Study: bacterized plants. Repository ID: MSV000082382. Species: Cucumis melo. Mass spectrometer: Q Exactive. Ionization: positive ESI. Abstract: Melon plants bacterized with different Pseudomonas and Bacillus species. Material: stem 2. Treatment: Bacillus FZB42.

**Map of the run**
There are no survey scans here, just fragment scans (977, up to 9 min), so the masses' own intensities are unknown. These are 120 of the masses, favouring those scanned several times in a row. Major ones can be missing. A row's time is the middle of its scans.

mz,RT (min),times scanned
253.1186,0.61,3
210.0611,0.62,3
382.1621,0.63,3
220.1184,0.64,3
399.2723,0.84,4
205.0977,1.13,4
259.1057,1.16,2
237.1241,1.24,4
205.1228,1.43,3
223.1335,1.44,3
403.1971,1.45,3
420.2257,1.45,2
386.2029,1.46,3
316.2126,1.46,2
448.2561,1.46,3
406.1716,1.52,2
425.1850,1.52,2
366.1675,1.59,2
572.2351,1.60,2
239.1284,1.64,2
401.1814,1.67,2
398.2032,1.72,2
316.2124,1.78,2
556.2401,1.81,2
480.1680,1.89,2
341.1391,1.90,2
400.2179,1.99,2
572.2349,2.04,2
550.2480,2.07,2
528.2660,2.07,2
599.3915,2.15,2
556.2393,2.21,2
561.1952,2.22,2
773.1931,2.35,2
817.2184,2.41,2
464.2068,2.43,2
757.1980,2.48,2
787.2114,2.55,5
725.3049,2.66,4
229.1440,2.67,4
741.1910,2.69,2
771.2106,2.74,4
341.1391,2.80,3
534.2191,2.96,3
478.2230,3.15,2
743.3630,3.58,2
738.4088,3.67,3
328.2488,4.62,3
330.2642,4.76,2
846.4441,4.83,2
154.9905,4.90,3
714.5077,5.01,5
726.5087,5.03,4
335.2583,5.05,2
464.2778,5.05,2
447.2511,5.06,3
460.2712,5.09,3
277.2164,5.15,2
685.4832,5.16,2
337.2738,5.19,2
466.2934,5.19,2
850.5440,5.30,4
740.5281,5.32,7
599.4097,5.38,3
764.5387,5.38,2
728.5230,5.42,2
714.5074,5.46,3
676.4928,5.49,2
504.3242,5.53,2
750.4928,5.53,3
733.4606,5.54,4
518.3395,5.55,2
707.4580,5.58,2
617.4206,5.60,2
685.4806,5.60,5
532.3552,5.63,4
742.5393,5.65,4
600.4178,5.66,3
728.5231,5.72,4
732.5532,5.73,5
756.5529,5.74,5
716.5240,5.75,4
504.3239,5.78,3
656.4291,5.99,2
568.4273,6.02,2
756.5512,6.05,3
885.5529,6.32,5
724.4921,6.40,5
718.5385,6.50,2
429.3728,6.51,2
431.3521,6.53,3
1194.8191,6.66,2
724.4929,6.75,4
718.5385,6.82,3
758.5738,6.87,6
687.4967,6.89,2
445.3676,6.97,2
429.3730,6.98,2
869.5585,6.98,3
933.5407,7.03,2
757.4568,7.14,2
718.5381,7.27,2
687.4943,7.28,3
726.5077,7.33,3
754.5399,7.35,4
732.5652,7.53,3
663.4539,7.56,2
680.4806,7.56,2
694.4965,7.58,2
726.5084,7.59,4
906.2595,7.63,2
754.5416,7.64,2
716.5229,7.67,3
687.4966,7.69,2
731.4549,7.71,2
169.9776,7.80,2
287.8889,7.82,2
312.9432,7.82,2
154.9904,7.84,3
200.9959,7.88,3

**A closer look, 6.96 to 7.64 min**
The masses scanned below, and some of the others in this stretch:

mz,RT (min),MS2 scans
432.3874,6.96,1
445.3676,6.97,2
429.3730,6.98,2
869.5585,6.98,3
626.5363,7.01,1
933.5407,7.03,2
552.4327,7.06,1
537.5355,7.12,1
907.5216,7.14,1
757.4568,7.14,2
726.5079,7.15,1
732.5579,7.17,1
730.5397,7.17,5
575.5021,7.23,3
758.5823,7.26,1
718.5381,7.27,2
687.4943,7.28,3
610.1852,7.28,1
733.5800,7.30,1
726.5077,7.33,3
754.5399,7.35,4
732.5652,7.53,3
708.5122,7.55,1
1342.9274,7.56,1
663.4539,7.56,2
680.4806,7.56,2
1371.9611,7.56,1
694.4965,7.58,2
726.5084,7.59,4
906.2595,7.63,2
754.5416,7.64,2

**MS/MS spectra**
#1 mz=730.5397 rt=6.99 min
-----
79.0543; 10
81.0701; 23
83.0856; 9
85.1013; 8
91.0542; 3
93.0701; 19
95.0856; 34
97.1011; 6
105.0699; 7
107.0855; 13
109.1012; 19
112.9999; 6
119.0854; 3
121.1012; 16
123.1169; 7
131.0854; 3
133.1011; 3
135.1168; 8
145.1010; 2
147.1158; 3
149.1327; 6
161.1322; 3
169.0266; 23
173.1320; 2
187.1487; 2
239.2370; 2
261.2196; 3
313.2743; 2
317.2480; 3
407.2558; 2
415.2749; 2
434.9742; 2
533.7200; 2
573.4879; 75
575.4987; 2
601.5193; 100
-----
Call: Best ion formula, uncertain: C40H77NO8P+. Confidence 0.55.
Assigned peaks:
  79.0543 C6H7+
  81.0701 C6H9+
  83.0856 C6H11+
  85.1013 C6H13+
  93.0701 C7H9+
  95.0856 C7H11+
  97.1011 C7H13+
  105.0699 C8H9+
  107.0855 C8H11+
  109.1012 C8H13+
  112.9999 CH6O4P+
  121.1012 C9H13+
  123.1169 C9H15+
  135.1168 C10H15+
  149.1327 C11H17+
  169.0266 C4H10O5P+
  573.4879 C37H65O4+
  601.5193 C39H69O4+

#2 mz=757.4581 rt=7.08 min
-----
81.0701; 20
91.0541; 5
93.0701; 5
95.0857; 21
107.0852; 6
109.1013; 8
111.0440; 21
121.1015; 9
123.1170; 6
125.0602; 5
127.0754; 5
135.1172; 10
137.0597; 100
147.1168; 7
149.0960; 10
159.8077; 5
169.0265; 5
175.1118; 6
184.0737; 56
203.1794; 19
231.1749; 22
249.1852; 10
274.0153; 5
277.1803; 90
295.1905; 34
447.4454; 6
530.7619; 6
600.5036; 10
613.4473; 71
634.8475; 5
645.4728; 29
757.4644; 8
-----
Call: Fragments with one fitting formula: 149.0960 C10H13O+, 147.1168 C11H15+, 135.1172 C10H15+, 123.1170 C9H15+, 121.1015 C9H13+, 111.0440 C6H7O2+, 109.1013 C8H13+, 107.0852 C8H11+, 95.0857 C7H11+, 93.0701 C7H9+, 81.0701 C6H9+. Tentative formulas, best first: C40H71O9P2+ 0.21. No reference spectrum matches.

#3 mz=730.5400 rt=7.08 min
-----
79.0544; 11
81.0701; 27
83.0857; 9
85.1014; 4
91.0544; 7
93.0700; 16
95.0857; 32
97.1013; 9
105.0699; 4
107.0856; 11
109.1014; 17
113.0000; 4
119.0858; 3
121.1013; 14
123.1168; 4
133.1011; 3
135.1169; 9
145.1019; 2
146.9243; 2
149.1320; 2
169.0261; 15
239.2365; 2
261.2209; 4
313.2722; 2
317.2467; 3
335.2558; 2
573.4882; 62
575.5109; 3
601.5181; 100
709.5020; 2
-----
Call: Best ion formula, uncertain: C40H77NO8P+. Confidence 0.55.
Assigned peaks:
  79.0544 C6H7+
  81.0701 C6H9+
  83.0857 C6H11+
  91.0544 C7H7+
  93.0700 C7H9+
  95.0857 C7H11+
  97.1013 C7H13+
  107.0856 C8H11+
  109.1014 C8H13+
  121.1013 C9H13+
  135.1169 C10H15+
  169.0261 C4H10O5P+
  573.4882 C37H65O4+
  601.5181 C39H69O4+

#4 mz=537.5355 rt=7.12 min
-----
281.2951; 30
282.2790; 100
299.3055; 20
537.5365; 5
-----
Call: [M+H]+ of C34H68N2O2; probably N-[2-(hexadecanoylamino)ethyl]hexadecanamide, CCCCCCCCCCCCCCCC(=O)NCCNC(=O)CCCCCCCCCCCCCCC or a near isomer. Confidence 0.73. Likely class: Fatty Acyls.
Assigned peaks:
  281.2951 C18H37N2+
  282.2790 C18H36NO+
  299.3055 C18H39N2O+
  537.5365 C34H69N2O2+ precursor

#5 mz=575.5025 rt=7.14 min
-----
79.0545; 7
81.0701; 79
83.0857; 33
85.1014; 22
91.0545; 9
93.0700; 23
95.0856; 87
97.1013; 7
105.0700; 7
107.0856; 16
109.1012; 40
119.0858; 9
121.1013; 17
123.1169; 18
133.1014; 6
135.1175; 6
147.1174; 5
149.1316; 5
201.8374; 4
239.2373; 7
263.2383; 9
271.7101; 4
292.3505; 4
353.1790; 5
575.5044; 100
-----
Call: Fragments with one fitting formula: 147.1174 C11H15+, 135.1175 C10H15+, 133.1014 C10H13+, 123.1169 C9H15+, 121.1013 C9H13+, 119.0858 C9H11+, 109.1012 C8H13+, 107.0856 C8H11+, 105.0700 C8H9+, 97.1013 C7H13+, 95.0856 C7H11+, 93.0700 C7H9+, 91.0545 C7H7+, 85.1014 C6H13+, 83.0857 C6H11+, 81.0701 C6H9+, 79.0545 C6H7+. Tentative formulas, best first: C37H67O4+ 0.45. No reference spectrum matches.

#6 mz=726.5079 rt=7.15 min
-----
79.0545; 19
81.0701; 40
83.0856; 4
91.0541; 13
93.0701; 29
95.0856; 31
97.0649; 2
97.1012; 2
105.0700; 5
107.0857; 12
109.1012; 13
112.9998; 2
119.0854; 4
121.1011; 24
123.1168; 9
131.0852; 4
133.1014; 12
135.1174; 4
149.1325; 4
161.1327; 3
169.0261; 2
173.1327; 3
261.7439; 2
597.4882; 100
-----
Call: Tentatively CCC=CCC=CCC=CCCCCCCCC(=O)OC(COC(=O)CCCCCCCC=CCC=CCCCCC)COP(=O)(O)OC or a related isomer (C40H69O8P, [M+NH4]+). Confidence 0.66. Likely class: Glycerophospholipids.
Assigned peaks:
  79.0545 C6H7+
  81.0701 C6H9+
  91.0541 C7H7+
  93.0701 C7H9+
  95.0856 C7H11+
  105.0700 C8H9+
  107.0857 C8H11+
  109.1012 C8H13+
  121.1011 C9H13+
  123.1168 C9H15+
  131.0852 C10H11+
  133.1014 C10H13+
  135.1174 C10H15+

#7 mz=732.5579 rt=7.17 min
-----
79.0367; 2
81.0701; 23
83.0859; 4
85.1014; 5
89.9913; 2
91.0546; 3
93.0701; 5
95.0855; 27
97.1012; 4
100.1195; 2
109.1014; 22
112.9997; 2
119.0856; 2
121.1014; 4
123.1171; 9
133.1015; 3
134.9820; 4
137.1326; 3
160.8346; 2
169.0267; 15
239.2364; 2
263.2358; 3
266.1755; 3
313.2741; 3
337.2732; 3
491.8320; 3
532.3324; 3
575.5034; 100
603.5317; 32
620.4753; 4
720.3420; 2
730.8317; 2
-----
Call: Ion C40H79NO8P+, likely [M+NH4]+ of C40H75O8P; structure open. Confidence 0.97. Likely class: Glycerophospholipids.
Assigned peaks:
  81.0701 C6H9+
  85.1014 C6H13+
  93.0701 C7H9+
  95.0855 C7H11+
  109.1014 C8H13+
  121.1014 C9H13+
  123.1171 C9H15+
  169.0267 C4H10O5P+
  575.5034 C37H67O4+

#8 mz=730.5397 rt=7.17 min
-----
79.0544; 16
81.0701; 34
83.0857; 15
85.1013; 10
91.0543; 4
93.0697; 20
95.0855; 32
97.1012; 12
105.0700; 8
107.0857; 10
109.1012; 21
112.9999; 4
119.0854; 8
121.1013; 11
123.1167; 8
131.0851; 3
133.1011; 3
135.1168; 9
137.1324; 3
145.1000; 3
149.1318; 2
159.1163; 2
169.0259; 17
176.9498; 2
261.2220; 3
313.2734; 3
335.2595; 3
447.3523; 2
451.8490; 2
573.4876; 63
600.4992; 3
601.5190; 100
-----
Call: Best ion formula, uncertain: C40H77NO8P+. Confidence 0.55.
Assigned peaks:
  79.0544 C6H7+
  81.0701 C6H9+
  83.0857 C6H11+
  85.1013 C6H13+
  91.0543 C7H7+
  93.0697 C7H9+
  95.0855 C7H11+
  97.1012 C7H13+
  105.0700 C8H9+
  107.0857 C8H11+
  109.1012 C8H13+
  112.9999 CH6O4P+
  119.0854 C9H11+
  121.1013 C9H13+
  123.1167 C9H15+
  135.1168 C10H15+
  169.0259 C4H10O5P+
  573.4876 C37H65O4+
  601.5190 C39H69O4+

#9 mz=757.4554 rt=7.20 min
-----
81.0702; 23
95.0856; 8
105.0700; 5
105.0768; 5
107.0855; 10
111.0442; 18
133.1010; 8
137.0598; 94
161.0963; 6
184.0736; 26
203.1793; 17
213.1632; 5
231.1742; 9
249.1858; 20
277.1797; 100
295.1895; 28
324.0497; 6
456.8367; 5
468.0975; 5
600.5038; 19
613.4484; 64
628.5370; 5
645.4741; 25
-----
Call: Fragments with one fitting formula: 133.1010 C10H13+, 111.0442 C6H7O2+, 107.0855 C8H11+, 95.0856 C7H11+, 81.0702 C6H9+. Tentative formulas, best first: C43H65O11+ 0.15. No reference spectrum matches.

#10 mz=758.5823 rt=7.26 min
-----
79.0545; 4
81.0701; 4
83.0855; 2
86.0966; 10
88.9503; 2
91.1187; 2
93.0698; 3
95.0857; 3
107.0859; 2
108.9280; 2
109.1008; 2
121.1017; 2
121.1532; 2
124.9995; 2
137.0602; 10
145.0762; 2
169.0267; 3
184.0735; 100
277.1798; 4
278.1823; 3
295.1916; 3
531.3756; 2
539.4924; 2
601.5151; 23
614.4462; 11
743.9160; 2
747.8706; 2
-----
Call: Fragments with one fitting formula: 137.0602 C8H9O2+, 86.0966 C5H12N+. No formula scored well. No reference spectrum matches.

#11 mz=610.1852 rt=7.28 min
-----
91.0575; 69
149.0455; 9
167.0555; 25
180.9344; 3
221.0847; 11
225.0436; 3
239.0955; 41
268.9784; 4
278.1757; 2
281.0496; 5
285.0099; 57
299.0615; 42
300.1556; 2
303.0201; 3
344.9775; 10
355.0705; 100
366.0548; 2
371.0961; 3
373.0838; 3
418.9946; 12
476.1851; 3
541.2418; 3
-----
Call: Reads as siloxane background ion. Confidence 0.95.

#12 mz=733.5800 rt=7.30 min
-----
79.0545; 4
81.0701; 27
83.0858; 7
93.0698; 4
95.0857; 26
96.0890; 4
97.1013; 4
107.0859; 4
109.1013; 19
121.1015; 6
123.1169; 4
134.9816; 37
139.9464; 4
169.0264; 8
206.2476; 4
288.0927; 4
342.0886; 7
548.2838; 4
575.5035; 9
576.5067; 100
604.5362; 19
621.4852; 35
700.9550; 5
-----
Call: Mass differences fit C5H7NO3 to 604.5362. Fragments with one fitting formula: 121.1015 C9H13+, 109.1013 C8H13+, 95.0857 C7H11+, 83.0858 C6H11+, 81.0701 C6H9+. No formula scored well. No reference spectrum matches.

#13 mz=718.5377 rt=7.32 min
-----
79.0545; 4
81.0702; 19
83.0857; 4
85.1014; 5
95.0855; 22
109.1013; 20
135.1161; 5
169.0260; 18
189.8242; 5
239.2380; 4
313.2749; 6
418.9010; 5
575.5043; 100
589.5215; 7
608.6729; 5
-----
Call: Tentatively 1-palmitoyl-2-linoleoyl-glycero-3-phosphoethanol, CCCCCC=CCC=CCCCCCCCC(=O)OC(COC(=O)CCCCCCCCCCCCCCC)COP(=O)(O)OCC or a related isomer (C39H73O8P, [M+NH4]+). Confidence 0.64. Likely class: Glycerophospholipids.
Assigned peaks:
  79.0545 C6H7+
  81.0702 C6H9+
  83.0857 C6H11+
  85.1014 C6H13+
  95.0855 C7H11+
  109.1013 C8H13+
  135.1161 C10H15+
  169.0260 C4H10O5P+
  239.2380 C16H31O+
  313.2749 C19H37O3+
  575.5043 C37H67O4+
  589.5215 C38H69O4+

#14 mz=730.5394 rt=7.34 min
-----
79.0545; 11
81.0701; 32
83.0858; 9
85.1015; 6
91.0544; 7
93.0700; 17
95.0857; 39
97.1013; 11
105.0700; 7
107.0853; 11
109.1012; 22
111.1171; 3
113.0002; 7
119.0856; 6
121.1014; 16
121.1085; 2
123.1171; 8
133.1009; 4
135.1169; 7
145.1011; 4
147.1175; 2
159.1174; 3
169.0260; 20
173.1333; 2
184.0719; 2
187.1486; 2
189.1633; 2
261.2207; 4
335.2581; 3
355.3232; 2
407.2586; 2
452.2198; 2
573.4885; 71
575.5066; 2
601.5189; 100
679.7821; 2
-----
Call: Best ion formula, uncertain: C40H77NO8P+. Confidence 0.55.
Assigned peaks:
  79.0545 C6H7+
  81.0701 C6H9+
  83.0858 C6H11+
  85.1015 C6H13+
  91.0544 C7H7+
  93.0700 C7H9+
  95.0857 C7H11+
  97.1013 C7H13+
  105.0700 C8H9+
  107.0853 C8H11+
  109.1012 C8H13+
  113.0002 CH6O4P+
  119.0856 C9H11+
  121.1014 C9H13+
  123.1171 C9H15+
  135.1169 C10H15+
  169.0260 C4H10O5P+
  573.4885 C37H65O4+
  601.5189 C39H69O4+

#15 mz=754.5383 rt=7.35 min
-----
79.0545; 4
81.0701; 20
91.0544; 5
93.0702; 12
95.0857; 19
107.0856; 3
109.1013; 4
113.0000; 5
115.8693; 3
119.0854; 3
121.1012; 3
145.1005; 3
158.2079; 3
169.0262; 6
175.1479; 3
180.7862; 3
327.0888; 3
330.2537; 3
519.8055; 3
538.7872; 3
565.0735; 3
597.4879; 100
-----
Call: Probably PA 39:5, C42H73O8P, as [M+NH4]+. Confidence 0.80.
Assigned peaks:
  79.0545 C6H7+
  81.0701 C6H9+
  91.0544 C7H7+
  93.0702 C7H9+
  95.0857 C7H11+
  109.1013 C8H13+
  113.0000 CH6O4P+
  169.0262 C4H10O5P+

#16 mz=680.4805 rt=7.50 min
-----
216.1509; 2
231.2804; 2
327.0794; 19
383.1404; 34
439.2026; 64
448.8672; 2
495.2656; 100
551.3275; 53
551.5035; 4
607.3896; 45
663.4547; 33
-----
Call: Likely Tris(2,4-di-tert-butylphenyl)phosphate, CC(C)(C)c1ccc(OP(=O)(Oc2ccc(C(C)(C)C)cc2C(C)(C)C)Oc2ccc(C(C)(C)C)cc2C(C)(C)C)c(C(C)(C)C)c1 (C42H63O4P, [M+NH4]+). Confidence 0.84. Likely class: Organic phosphoric acids and derivatives.
Assigned peaks:
  383.1404 C22H24O4P+
  439.2026 C26H32O4P+
  495.2656 C30H40O4P+
  551.3275 C34H48O4P+
  607.3896 C38H56O4P+ (loss of C4H11N)
  663.4547 C42H64O4P+ (loss of NH3)
Ranked candidates for C42H63O4P [M+NH4]+:
  0.84 Tris(2,4-di-tert-butylphenyl)phosphate, CC(C)(C)c1ccc(OP(=O)(Oc2ccc(C(C)(C)C)cc2C(C)(C)C)Oc2ccc(C(C)(C)C)cc2C(C)(C)C)c(C(C)(C)C)c1
  0.16 something else

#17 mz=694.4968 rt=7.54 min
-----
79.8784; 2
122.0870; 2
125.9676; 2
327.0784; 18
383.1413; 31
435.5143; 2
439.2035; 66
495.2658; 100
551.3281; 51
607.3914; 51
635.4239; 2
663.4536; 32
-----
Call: Mass differences fit CH5N to 663.4536. Tentative formulas, best first: C43H69NO4P+ 0.20. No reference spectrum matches.

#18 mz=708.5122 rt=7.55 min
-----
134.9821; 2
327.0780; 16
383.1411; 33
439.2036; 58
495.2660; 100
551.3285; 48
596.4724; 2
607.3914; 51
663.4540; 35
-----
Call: Mass differences fit C2H7N to 663.4540. Tentative formulas, best first: C44H71NO4P+ 0.10. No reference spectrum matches.

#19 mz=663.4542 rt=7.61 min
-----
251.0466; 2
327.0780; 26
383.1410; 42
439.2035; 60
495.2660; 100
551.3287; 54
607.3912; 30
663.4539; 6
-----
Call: Appears at about the same time as scan 16, and together they fit one molecule, C42H63O4P, as [M+NH4]+ there and [M+H]+ here. Putatively Tris(2,4-di-tert-butylphenyl)phosphate (C42H63O4P, [M+H]+): CC(C)(C)c1ccc(OP(=O)(Oc2ccc(C(C)(C)C)cc2C(C)(C)C)Oc2ccc(C(C)(C)C)cc2C(C)(C)C)c(C(C)(C)C)c1 Isomers are not excluded. Class: Organic phosphoric acids and derivatives.
Assigned peaks:
  383.1410 C22H24O4P+
  439.2035 C26H32O4P+
  495.2660 C30H40O4P+
  551.3287 C34H48O4P+
  607.3912 C38H56O4P+ (loss of C4H8)
  663.4539 C42H64O4P+ precursor

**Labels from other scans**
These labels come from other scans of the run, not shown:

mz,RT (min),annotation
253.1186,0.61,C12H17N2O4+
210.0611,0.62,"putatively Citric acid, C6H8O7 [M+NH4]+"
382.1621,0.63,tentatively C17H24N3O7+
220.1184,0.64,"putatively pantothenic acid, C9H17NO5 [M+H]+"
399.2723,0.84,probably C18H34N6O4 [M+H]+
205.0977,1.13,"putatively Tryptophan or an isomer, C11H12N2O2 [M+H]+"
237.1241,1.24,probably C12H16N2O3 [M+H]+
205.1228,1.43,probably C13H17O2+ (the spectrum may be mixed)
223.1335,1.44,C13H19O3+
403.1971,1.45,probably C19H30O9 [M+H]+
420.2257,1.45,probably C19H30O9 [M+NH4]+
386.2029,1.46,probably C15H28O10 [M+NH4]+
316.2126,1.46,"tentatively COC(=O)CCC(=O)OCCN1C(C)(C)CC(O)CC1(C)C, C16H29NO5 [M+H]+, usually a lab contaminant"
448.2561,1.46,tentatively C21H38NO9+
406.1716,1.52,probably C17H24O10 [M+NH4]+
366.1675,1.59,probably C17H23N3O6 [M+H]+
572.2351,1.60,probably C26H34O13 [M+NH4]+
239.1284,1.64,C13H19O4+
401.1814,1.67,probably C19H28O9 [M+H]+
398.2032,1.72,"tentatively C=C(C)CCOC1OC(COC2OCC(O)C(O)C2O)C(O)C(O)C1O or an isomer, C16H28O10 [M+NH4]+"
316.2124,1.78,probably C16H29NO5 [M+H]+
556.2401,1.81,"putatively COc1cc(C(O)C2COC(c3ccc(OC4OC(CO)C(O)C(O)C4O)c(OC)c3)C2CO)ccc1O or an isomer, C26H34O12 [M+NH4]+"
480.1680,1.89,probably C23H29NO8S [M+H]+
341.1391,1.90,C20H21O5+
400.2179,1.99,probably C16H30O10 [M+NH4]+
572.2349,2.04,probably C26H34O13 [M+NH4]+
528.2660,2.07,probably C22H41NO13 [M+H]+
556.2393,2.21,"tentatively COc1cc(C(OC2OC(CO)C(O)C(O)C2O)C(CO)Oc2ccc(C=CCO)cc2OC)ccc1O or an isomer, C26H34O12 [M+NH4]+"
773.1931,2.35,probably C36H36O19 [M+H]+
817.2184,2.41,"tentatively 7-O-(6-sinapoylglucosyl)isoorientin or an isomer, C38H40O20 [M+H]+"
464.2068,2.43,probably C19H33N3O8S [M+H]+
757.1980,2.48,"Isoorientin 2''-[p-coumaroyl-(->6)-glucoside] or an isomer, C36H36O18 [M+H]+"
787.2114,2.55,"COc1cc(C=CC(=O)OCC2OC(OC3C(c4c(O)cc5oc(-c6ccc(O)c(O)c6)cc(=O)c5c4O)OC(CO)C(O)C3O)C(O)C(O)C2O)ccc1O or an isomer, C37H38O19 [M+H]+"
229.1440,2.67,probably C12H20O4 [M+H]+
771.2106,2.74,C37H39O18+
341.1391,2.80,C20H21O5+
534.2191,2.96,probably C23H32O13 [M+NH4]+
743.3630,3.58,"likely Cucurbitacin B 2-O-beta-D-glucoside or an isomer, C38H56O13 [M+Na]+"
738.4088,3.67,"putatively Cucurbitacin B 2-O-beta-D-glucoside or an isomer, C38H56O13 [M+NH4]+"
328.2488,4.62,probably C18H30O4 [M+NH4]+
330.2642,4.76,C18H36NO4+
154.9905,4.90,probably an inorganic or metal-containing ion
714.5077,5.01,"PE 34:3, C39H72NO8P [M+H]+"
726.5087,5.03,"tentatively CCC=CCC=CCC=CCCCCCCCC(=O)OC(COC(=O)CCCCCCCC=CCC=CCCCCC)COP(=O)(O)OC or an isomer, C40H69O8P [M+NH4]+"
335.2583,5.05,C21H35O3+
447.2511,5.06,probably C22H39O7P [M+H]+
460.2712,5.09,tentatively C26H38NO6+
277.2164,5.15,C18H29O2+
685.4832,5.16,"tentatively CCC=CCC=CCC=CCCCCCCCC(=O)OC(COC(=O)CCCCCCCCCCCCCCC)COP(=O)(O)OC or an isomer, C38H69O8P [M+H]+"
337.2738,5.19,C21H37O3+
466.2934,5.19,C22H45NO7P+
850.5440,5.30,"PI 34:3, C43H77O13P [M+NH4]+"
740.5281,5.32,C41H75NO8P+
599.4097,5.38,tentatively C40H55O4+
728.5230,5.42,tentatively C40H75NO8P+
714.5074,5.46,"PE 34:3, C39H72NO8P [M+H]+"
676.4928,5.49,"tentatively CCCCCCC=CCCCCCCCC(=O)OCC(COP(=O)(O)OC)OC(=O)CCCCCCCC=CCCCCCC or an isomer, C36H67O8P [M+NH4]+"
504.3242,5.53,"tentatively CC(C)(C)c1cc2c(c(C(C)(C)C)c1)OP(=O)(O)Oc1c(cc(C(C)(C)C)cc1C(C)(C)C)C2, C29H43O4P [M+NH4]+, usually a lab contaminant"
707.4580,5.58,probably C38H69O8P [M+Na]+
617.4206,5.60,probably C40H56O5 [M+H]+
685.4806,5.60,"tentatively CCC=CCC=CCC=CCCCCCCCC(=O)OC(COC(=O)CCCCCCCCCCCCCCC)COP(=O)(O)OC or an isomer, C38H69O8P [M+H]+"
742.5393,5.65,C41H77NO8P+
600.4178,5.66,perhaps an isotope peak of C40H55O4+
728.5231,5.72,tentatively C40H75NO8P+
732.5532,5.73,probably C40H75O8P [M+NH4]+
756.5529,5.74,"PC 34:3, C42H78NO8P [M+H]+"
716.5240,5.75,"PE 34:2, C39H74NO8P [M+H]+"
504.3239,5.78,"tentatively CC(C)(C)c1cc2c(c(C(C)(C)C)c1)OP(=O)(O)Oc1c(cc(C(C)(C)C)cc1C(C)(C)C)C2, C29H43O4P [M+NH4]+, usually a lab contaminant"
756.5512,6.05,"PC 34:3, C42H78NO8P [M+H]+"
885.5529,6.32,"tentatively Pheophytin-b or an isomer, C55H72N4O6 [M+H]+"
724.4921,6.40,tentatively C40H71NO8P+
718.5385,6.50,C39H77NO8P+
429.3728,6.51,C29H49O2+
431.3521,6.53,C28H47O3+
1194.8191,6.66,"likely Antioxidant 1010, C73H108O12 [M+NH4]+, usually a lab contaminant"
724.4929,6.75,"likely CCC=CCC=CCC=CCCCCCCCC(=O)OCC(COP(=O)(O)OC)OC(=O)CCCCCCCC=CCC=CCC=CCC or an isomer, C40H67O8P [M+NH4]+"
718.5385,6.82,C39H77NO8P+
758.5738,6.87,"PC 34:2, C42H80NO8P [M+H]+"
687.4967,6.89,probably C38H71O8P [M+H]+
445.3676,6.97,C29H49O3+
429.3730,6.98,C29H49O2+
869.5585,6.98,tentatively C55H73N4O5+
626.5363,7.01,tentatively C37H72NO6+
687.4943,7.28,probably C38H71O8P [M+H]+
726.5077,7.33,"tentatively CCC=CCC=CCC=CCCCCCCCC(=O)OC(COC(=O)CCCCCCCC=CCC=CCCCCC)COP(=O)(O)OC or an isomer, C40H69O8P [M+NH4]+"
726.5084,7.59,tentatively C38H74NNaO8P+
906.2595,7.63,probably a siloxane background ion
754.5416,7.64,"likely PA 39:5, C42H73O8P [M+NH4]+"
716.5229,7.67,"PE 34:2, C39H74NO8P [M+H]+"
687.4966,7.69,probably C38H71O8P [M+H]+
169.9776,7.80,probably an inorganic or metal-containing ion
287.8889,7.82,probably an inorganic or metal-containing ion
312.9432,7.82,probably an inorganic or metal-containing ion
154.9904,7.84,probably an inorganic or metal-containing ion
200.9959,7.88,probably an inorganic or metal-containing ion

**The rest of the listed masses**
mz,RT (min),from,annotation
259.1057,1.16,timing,probably [M+Na]+ of the molecule that gives 237.1241 (C12H16N2O3)
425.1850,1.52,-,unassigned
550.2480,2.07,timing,probably [M+Na]+ of the molecule that gives 528.2660 (C22H41NO13)
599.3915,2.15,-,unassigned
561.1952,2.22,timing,probably [M+Na]+ of the molecule that gives 556.2393 (C26H34O12)
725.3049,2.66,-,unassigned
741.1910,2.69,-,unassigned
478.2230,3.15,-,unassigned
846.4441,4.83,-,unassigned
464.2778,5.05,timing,probably [M+NH4]+ of the molecule that gives 447.2511 (C22H39O7P)
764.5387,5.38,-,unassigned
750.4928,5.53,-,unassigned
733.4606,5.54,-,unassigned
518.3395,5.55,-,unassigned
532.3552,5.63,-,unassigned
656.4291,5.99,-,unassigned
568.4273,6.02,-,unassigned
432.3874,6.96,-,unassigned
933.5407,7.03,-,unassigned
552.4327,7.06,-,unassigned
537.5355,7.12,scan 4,"likely N-[2-(hexadecanoylamino)ethyl]hexadecanamide or an isomer, C34H68N2O2 [M+H]+, usually a lab contaminant"
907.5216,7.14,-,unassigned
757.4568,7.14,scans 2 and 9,unassigned
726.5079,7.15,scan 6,"tentatively CCC=CCC=CCC=CCCCCCCCC(=O)OC(COC(=O)CCCCCCCC=CCC=CCCCCC)COP(=O)(O)OC or an isomer, C40H69O8P [M+NH4]+"
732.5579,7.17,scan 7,probably C40H75O8P [M+NH4]+
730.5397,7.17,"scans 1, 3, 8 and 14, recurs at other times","tentatively C40H77NO8P+ (perhaps background, or a peak's tail)"
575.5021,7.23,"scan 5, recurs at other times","unassigned (perhaps background, or a peak's tail)"
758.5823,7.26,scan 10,unassigned
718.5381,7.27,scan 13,"tentatively 1-palmitoyl-2-linoleoyl-glycero-3-phosphoethanol or an isomer, C39H73O8P [M+NH4]+"
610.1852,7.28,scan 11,probably a siloxane background ion
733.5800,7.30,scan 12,unassigned
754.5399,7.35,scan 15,"likely PA 39:5, C42H73O8P [M+NH4]+"
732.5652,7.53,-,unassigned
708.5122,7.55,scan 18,unassigned
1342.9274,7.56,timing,"probably [2M+NH4]+ of the molecule that gives 663.4539 (putatively Tris(2,4-di-tert-butylphenyl)phosphate), usually a lab contaminant"
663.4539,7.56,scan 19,"putatively Tris(2,4-di-tert-butylphenyl)phosphate, C42H63O4P [M+H]+, usually a lab contaminant"
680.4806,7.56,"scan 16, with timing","probably [M+NH4]+ of the molecule that gives 663.4539 (putatively Tris(2,4-di-tert-butylphenyl)phosphate), usually a lab contaminant"
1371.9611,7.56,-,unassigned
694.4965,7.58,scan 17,unassigned
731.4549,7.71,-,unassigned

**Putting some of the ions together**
- At 1.24 min, 2 masses probably come from one molecule, C12H16N2O3: 237.1241 [M+H]+ and 259.1057 [M+Na]+.
- At 2.07 min, 2 masses probably come from one molecule, C22H41NO13: 528.2660 [M+H]+ and 550.2480 [M+Na]+.
- At 2.21 min, 2 masses probably come from one molecule, tentatively COc1cc(C(OC2OC(CO)C(O)C(O)C2O)C(CO)Oc2ccc(C=CCO)cc2OC)ccc1O or an isomer (C26H34O12): 556.2393 [M+NH4]+ and 561.1952 [M+Na]+.
- At 5.06 min, 2 masses probably come from one molecule, C22H39O7P: 447.2511 [M+H]+ and 464.2778 [M+NH4]+.
- At 7.56 min, 3 masses probably come from one molecule, putatively Tris(2,4-di-tert-butylphenyl)phosphate (C42H63O4P), usually a lab contaminant: 663.4539 [M+H]+, 680.4806 [M+NH4]+ and 1342.9274 [2M+NH4]+.